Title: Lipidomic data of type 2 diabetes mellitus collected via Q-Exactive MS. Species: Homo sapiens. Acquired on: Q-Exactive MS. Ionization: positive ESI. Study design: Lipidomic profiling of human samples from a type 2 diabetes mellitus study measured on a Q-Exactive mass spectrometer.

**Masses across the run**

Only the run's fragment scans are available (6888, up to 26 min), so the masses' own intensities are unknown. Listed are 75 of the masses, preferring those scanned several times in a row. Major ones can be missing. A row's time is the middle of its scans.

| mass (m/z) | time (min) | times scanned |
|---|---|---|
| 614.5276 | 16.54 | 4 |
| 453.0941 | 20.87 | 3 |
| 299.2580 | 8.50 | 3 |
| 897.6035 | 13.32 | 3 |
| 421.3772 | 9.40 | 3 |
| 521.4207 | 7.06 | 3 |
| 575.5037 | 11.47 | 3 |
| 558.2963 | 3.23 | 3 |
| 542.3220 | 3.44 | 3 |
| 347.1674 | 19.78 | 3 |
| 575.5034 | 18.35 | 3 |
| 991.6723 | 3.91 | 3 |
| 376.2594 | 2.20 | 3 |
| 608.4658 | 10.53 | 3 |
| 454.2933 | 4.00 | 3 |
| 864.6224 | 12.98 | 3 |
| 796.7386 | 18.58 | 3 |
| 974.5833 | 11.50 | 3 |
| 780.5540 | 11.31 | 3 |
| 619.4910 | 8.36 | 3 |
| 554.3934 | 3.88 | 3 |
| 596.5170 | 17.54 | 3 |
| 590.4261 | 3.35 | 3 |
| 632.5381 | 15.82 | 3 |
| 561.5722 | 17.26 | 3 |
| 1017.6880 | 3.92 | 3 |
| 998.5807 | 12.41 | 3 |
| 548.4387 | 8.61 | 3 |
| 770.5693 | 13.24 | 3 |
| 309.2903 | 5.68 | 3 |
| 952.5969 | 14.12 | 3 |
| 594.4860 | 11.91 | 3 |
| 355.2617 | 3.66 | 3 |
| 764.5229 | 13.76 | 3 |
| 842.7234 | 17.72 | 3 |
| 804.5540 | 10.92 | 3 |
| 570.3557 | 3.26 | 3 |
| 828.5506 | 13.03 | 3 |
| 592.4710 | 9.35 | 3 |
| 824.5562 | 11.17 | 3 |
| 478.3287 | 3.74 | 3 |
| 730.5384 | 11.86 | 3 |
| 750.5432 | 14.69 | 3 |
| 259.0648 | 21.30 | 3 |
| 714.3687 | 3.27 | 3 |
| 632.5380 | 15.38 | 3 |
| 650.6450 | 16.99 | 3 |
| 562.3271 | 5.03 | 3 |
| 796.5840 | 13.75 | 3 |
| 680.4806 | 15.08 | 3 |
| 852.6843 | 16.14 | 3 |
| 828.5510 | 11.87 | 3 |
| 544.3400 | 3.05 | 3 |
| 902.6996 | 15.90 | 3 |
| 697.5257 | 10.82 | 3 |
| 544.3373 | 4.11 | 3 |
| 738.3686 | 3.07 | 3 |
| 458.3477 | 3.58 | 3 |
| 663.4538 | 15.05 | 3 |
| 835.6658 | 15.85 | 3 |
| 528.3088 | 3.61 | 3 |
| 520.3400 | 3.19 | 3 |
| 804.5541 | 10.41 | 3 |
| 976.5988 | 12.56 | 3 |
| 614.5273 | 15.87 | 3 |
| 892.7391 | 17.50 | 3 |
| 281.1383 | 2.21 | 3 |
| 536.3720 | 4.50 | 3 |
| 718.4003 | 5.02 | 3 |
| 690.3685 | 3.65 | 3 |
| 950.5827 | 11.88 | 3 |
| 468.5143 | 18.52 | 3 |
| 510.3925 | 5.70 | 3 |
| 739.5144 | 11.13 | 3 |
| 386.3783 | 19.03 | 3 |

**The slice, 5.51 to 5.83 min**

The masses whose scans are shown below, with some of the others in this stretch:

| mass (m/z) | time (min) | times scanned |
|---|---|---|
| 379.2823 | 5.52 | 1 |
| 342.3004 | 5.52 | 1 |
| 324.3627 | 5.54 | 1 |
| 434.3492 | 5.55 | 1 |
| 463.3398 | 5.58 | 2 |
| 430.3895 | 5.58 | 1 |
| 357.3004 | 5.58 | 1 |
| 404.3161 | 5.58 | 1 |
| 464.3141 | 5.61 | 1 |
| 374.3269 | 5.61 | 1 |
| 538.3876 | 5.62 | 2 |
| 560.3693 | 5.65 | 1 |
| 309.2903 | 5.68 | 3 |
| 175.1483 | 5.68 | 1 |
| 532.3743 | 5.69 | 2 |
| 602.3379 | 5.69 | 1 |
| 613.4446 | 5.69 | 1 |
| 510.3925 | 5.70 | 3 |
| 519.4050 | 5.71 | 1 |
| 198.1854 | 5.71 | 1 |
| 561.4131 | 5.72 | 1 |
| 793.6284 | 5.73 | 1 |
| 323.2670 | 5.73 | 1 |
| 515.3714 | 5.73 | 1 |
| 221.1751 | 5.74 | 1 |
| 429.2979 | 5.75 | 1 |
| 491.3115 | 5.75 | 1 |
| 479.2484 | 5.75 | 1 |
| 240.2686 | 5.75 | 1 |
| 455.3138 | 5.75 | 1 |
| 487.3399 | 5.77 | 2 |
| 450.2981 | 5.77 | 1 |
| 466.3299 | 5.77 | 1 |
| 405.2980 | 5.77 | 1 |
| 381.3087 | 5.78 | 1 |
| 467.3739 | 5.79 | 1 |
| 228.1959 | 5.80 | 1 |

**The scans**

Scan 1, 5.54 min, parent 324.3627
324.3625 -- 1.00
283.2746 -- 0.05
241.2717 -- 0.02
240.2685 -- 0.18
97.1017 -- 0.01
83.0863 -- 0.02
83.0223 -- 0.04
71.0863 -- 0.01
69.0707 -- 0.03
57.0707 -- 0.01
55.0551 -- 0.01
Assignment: C22H46N+; most likely C22H45N as [M+H]+. No structure assigned. (p = 0.70).
Assigned peaks: 55.0551 C4H7+; 57.0707 C4H9+; 69.0707 C5H9+; 83.0863 C6H11+; 97.1017 C7H13+; 240.2685 C16H34N+; 324.3625 C22H46N+ precursor

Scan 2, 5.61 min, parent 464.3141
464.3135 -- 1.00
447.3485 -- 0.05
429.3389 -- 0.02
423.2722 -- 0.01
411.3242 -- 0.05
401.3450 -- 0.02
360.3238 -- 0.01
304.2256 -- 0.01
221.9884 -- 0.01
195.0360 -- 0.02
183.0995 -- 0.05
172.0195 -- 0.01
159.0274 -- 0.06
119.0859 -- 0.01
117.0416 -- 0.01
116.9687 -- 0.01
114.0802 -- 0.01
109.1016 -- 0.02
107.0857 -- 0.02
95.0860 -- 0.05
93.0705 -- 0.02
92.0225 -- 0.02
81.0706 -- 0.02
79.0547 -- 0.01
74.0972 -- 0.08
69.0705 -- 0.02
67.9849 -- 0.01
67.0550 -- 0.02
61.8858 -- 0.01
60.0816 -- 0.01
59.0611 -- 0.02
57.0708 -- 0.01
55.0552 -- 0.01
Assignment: Best ion formula, uncertain: C23H47NO6P+. The call may need more than this one scan.

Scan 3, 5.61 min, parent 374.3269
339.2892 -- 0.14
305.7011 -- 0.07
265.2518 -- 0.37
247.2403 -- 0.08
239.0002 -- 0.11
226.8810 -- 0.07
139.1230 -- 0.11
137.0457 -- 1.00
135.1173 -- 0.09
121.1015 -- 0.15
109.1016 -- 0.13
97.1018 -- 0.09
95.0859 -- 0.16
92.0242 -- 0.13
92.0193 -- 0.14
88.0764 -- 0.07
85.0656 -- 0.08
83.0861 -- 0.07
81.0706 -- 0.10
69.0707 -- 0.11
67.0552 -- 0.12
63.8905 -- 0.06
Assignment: Ion formula C21H44NO4+; adduct and structure open.

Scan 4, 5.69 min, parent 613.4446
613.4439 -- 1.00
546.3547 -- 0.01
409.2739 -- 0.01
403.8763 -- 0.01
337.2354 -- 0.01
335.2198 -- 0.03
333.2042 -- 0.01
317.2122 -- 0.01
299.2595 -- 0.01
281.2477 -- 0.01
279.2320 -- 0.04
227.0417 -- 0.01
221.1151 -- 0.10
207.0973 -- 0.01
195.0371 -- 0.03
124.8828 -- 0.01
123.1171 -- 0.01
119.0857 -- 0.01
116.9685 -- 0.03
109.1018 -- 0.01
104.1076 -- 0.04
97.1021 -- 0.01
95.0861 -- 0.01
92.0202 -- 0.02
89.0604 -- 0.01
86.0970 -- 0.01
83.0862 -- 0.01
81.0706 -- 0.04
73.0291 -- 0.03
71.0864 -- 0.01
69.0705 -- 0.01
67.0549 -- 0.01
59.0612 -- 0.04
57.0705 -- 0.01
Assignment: Best ion formula, uncertain: C36H62NaO6+. This ion alone may not settle the call. (p = 0.87).
Assigned peaks: 57.0705 C4H9+; 67.0549 C5H7+; 69.0705 C5H9+; 71.0864 C5H11+; 73.0291 C3H5O2+; 81.0706 C6H9+; 83.0862 C6H11+; 95.0861 C7H11+; 97.1021 C7H13+; 109.1018 C8H13+; 119.0857 C9H11+; 123.1171 C9H15+; 221.1151 C11H18NaO3+; 279.2320 C18H31O2+; 281.2477 C18H33O2+; 299.2595 C18H35O3+; 317.2122 C20H29O3+; 333.2042 C18H30NaO4+; 335.2198 C18H32NaO4+; 337.2354 C18H34NaO4+; 409.2739 C25H38NaO3+; 613.4439 C36H62NaO6+ precursor

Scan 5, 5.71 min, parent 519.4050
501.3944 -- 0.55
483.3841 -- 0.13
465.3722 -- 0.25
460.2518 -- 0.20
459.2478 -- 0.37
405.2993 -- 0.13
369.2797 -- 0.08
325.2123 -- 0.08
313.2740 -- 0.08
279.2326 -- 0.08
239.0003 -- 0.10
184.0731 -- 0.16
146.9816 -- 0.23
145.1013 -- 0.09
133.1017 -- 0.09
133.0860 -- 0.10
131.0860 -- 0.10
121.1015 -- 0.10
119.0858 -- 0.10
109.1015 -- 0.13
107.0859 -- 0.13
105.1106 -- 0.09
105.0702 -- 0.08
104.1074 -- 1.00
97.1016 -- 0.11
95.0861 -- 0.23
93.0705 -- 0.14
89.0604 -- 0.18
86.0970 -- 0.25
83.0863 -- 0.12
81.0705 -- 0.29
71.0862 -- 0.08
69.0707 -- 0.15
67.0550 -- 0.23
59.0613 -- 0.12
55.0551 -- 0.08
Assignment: Small ions: 145.1013 C11H13+, 133.1017 C10H13+, 133.0860 C6H13O3+, 131.0860 C10H11+, 121.1015 C9H13+, 119.0858 C9H11+, 109.1015 C8H13+, 107.0859 C8H11+, 105.0702 C8H9+, 104.1074 C5H14NO+, 97.1016 C7H13+, 95.0861 C7H11+, 93.0705 C7H9+, 89.0604 C4H9O2+, 86.0970 C5H12N+, 83.0863 C6H11+, 81.0705 C6H9+, 71.0862 C5H11+, 69.0707 C5H9+, 67.0550 C5H7+. Often a marker: 104.1074 (choline), 89.0604 (polyethylene glycol unit); isomers are possible. Formula: undetermined. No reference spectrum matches.

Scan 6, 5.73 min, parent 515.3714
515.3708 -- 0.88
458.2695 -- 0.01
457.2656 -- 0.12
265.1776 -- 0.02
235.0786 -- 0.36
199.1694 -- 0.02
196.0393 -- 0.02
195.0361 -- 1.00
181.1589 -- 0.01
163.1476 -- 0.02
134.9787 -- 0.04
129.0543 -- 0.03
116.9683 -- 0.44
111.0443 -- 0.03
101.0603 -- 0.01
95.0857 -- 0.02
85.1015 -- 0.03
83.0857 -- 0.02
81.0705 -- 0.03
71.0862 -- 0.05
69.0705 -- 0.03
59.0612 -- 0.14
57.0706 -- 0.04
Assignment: Best ion formula, uncertain: C30H52NaO5+. This ion alone may not settle the call. Much of the strong signal is not assigned to this ion.

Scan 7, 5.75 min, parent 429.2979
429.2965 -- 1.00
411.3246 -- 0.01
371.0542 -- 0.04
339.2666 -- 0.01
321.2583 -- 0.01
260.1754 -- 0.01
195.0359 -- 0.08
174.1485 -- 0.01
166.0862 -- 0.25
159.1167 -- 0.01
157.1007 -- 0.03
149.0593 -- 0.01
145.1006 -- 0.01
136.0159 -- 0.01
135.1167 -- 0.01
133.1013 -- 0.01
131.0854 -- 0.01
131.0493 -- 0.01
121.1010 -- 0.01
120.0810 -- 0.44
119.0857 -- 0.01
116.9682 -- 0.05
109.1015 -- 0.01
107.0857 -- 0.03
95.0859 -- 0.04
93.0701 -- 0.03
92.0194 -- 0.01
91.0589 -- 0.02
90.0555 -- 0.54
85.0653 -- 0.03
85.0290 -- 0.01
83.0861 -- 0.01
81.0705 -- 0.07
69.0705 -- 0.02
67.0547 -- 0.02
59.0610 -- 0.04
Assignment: Small ions: 120.0810 C8H10N+, 95.0859 C7H11+, 90.0555 C3H8NO2+, 85.0653 C5H9O+, 81.0705 C6H9+, 59.0610 C2H7N2+. Often a marker: 120.0810 (phenylalanine immonium); isomers are possible. Formula: undetermined. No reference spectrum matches.

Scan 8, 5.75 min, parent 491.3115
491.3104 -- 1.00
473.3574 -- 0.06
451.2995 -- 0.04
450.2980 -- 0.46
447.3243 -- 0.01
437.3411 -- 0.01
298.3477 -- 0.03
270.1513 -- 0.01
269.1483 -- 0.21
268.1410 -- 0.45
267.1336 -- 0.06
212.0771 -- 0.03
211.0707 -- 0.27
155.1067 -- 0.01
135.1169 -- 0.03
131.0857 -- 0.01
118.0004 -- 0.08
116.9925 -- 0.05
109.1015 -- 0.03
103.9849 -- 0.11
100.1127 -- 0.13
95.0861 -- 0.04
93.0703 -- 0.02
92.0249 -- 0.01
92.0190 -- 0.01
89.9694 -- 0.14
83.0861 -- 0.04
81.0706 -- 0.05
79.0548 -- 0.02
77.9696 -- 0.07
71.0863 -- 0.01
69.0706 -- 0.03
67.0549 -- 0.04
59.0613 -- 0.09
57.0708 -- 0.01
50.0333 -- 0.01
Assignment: Small ions: 135.1169 C10H15+, 109.1015 C8H13+, 100.1127 C6H14N+, 95.0861 C7H11+, 83.0861 C6H11+, 81.0706 C6H9+, 69.0706 C5H9+, 67.0549 C5H7+. Formula: undetermined. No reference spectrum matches.

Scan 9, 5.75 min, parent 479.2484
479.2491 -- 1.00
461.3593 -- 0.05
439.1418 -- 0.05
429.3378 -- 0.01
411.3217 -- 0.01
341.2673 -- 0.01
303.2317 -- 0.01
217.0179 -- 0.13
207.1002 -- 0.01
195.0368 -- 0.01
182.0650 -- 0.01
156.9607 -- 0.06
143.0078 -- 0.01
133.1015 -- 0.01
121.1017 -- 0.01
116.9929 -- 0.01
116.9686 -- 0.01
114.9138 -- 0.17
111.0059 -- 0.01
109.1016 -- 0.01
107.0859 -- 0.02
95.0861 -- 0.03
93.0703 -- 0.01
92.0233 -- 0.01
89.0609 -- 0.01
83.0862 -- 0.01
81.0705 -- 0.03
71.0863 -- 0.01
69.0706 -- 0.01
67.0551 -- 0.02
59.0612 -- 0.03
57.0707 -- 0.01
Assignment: Small ions: 109.1016 C8H13+, 107.0859 C8H11+, 95.0861 C7H11+, 83.0862 C6H11+, 81.0705 C6H9+, 71.0863 C5H11+, 69.0706 C5H9+. Formula: undetermined. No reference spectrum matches.

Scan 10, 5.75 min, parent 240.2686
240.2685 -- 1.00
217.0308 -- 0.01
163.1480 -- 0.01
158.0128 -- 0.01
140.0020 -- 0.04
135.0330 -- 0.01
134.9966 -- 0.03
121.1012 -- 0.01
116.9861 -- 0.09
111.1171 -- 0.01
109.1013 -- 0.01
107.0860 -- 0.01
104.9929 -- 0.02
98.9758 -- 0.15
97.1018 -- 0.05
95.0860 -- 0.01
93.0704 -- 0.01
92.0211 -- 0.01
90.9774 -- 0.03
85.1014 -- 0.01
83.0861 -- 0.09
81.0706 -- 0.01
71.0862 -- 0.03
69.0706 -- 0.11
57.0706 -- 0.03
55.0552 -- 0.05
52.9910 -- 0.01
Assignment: Ion formula C16H34N+; adduct and structure open. (p = 1.00).
Assigned peaks: 55.0552 C4H7+; 57.0706 C4H9+; 69.0706 C5H9+; 71.0862 C5H11+; 81.0706 C6H9+; 83.0861 C6H11+; 85.1014 C6H13+; 95.0860 C7H11+; 97.1018 C7H13+; 109.1013 C8H13+; 111.1171 C8H15+; 240.2685 C16H34N+ precursor

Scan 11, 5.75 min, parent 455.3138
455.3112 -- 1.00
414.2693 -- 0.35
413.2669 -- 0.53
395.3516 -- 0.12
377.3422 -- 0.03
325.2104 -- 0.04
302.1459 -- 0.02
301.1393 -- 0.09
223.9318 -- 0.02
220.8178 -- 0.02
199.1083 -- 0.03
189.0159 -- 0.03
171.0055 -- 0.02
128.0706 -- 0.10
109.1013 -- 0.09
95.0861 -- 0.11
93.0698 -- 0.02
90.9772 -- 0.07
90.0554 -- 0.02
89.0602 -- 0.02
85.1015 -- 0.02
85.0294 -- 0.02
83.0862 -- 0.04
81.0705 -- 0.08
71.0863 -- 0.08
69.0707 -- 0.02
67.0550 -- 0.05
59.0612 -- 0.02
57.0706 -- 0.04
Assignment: Small ions: 109.1013 C8H13+, 95.0861 C7H11+, 83.0862 C6H11+, 81.0705 C6H9+, 71.0863 C5H11+, 67.0550 C5H7+, 57.0706 C4H9+. Formula: undetermined. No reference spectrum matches.

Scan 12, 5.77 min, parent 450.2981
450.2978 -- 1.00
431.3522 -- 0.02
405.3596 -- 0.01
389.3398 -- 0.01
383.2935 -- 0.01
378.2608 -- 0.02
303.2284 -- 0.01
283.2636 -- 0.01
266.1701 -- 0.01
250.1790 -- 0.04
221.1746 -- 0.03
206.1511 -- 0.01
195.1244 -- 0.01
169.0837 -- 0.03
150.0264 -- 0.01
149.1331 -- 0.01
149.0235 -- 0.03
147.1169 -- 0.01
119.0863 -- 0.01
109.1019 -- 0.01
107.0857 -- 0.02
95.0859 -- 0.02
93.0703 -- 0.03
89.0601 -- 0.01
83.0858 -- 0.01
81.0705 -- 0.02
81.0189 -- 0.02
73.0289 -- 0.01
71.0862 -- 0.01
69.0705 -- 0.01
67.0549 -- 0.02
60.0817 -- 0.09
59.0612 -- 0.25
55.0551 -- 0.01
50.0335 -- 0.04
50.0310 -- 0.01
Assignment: Ion formula C27H41NNaO3+; adduct and structure open. This ion alone may not settle the call.

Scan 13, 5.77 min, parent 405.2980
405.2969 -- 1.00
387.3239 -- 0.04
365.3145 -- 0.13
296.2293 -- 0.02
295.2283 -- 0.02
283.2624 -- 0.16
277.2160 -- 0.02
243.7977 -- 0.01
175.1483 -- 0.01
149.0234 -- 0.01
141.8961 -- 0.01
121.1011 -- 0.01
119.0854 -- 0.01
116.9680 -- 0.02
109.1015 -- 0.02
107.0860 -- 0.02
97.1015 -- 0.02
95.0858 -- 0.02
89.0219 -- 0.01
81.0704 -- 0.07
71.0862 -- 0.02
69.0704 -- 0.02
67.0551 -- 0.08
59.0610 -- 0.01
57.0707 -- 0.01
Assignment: Small ions: 109.1015 C8H13+, 107.0860 C8H11+, 97.1015 C7H13+, 95.0858 C7H11+, 81.0704 C6H9+, 71.0862 C5H11+, 69.0704 C5H9+, 59.0610 C2H7N2+. Formula: undetermined. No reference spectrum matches.

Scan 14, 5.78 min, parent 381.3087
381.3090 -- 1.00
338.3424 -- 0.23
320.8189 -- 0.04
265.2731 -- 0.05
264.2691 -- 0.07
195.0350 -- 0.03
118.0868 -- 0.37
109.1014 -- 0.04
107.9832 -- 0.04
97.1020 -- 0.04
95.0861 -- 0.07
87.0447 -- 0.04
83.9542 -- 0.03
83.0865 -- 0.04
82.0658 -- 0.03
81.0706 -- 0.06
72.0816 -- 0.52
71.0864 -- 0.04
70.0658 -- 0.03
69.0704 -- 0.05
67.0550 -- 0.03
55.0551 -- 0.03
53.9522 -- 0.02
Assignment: Small ions: 118.0868 C5H12NO2+, 109.1014 C8H13+, 97.1020 C7H13+, 95.0861 C7H11+, 87.0447 C4H7O2+, 82.0658 C5H8N+, 81.0706 C6H9+, 72.0816 C4H10N+, 70.0658 C4H8N+, 69.0704 C5H9+, 67.0550 C5H7+. Formula: undetermined. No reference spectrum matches.

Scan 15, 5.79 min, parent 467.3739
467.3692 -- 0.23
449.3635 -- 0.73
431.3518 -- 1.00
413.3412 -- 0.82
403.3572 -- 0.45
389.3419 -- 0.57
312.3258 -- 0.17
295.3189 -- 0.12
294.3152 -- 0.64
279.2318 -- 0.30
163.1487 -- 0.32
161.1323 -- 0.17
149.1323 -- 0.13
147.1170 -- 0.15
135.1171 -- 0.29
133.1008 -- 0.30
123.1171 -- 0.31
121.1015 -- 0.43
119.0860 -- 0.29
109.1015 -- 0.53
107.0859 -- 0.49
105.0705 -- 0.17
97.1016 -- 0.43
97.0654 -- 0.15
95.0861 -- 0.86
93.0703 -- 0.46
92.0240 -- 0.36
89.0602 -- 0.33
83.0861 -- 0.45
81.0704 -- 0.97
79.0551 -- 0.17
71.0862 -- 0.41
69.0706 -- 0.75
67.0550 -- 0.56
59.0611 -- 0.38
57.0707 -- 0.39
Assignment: Ion formula C28H51O5+; adduct and structure open. (p = 0.91).
Assigned peaks: 57.0707 C4H9+; 67.0550 C5H7+; 69.0706 C5H9+; 71.0862 C5H11+; 79.0551 C6H7+; 81.0704 C6H9+; 83.0861 C6H11+; 93.0703 C7H9+; 95.0861 C7H11+; 97.0654 C6H9O+; 97.1016 C7H13+; 105.0705 C8H9+; 107.0859 C8H11+; 109.1015 C8H13+; 119.0860 C9H11+; 121.1015 C9H13+; 123.1171 C9H15+; 133.1008 C10H13+; 135.1171 C10H15+; 147.1170 C11H15+; 149.1323 C11H17+; 161.1323 C12H17+; 163.1487 C12H19+; 389.3419 C26H45O2+; 449.3635 C28H49O4+

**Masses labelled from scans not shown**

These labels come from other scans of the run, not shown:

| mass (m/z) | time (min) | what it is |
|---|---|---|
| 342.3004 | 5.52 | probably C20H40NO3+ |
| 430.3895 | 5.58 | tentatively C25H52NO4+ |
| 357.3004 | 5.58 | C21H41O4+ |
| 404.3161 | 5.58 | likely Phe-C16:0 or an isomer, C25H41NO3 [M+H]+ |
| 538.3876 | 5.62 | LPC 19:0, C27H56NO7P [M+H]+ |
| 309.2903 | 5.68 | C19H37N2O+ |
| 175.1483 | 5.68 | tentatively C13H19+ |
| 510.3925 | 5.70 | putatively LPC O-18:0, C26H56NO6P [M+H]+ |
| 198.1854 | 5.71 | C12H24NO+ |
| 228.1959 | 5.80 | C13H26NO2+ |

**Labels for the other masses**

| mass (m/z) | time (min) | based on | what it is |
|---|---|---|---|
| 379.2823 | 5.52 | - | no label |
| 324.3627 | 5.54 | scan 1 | probably C22H45N [M+H]+ |
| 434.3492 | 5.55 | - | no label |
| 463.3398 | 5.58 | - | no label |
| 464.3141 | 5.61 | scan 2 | tentatively C23H47NO6P+ |
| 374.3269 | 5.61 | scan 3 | probably C21H44NO4+ |
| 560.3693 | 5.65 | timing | probably [M+Na]+ of the molecule that gives 538.3876 (LPC 19:0) |
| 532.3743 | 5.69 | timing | probably [M+Na]+ of the molecule that gives 510.3925 (putatively LPC O-18:0) |
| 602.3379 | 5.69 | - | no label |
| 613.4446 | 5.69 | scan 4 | tentatively C36H62NaO6+ |
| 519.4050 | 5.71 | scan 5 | no label |
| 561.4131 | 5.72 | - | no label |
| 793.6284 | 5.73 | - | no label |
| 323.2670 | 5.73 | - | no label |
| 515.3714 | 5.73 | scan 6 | tentatively C30H52NaO5+ (the spectrum may be mixed) |
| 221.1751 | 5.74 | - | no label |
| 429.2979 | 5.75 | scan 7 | no label |
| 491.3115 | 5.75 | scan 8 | no label |
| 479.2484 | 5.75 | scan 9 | no label |
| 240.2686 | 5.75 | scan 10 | C16H34N+ |
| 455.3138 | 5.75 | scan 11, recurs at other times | no label (perhaps background, or a peak's tail) |
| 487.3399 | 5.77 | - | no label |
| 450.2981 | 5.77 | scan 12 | probably C27H41NNaO3+ |
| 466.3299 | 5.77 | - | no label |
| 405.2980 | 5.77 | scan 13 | no label |
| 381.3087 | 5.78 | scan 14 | no label |
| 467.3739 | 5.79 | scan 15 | C28H51O5+ |

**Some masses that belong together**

- At 5.62 min, 2 masses probably come from one molecule, LPC 19:0 (C27H56NO7P): 538.3876 [M+H]+ and 560.3693 [M+Na]+.
- At 5.70 min, 2 masses probably come from one molecule, putatively LPC O-18:0 (C26H56NO6P): 510.3925 [M+H]+ and 532.3743 [M+Na]+.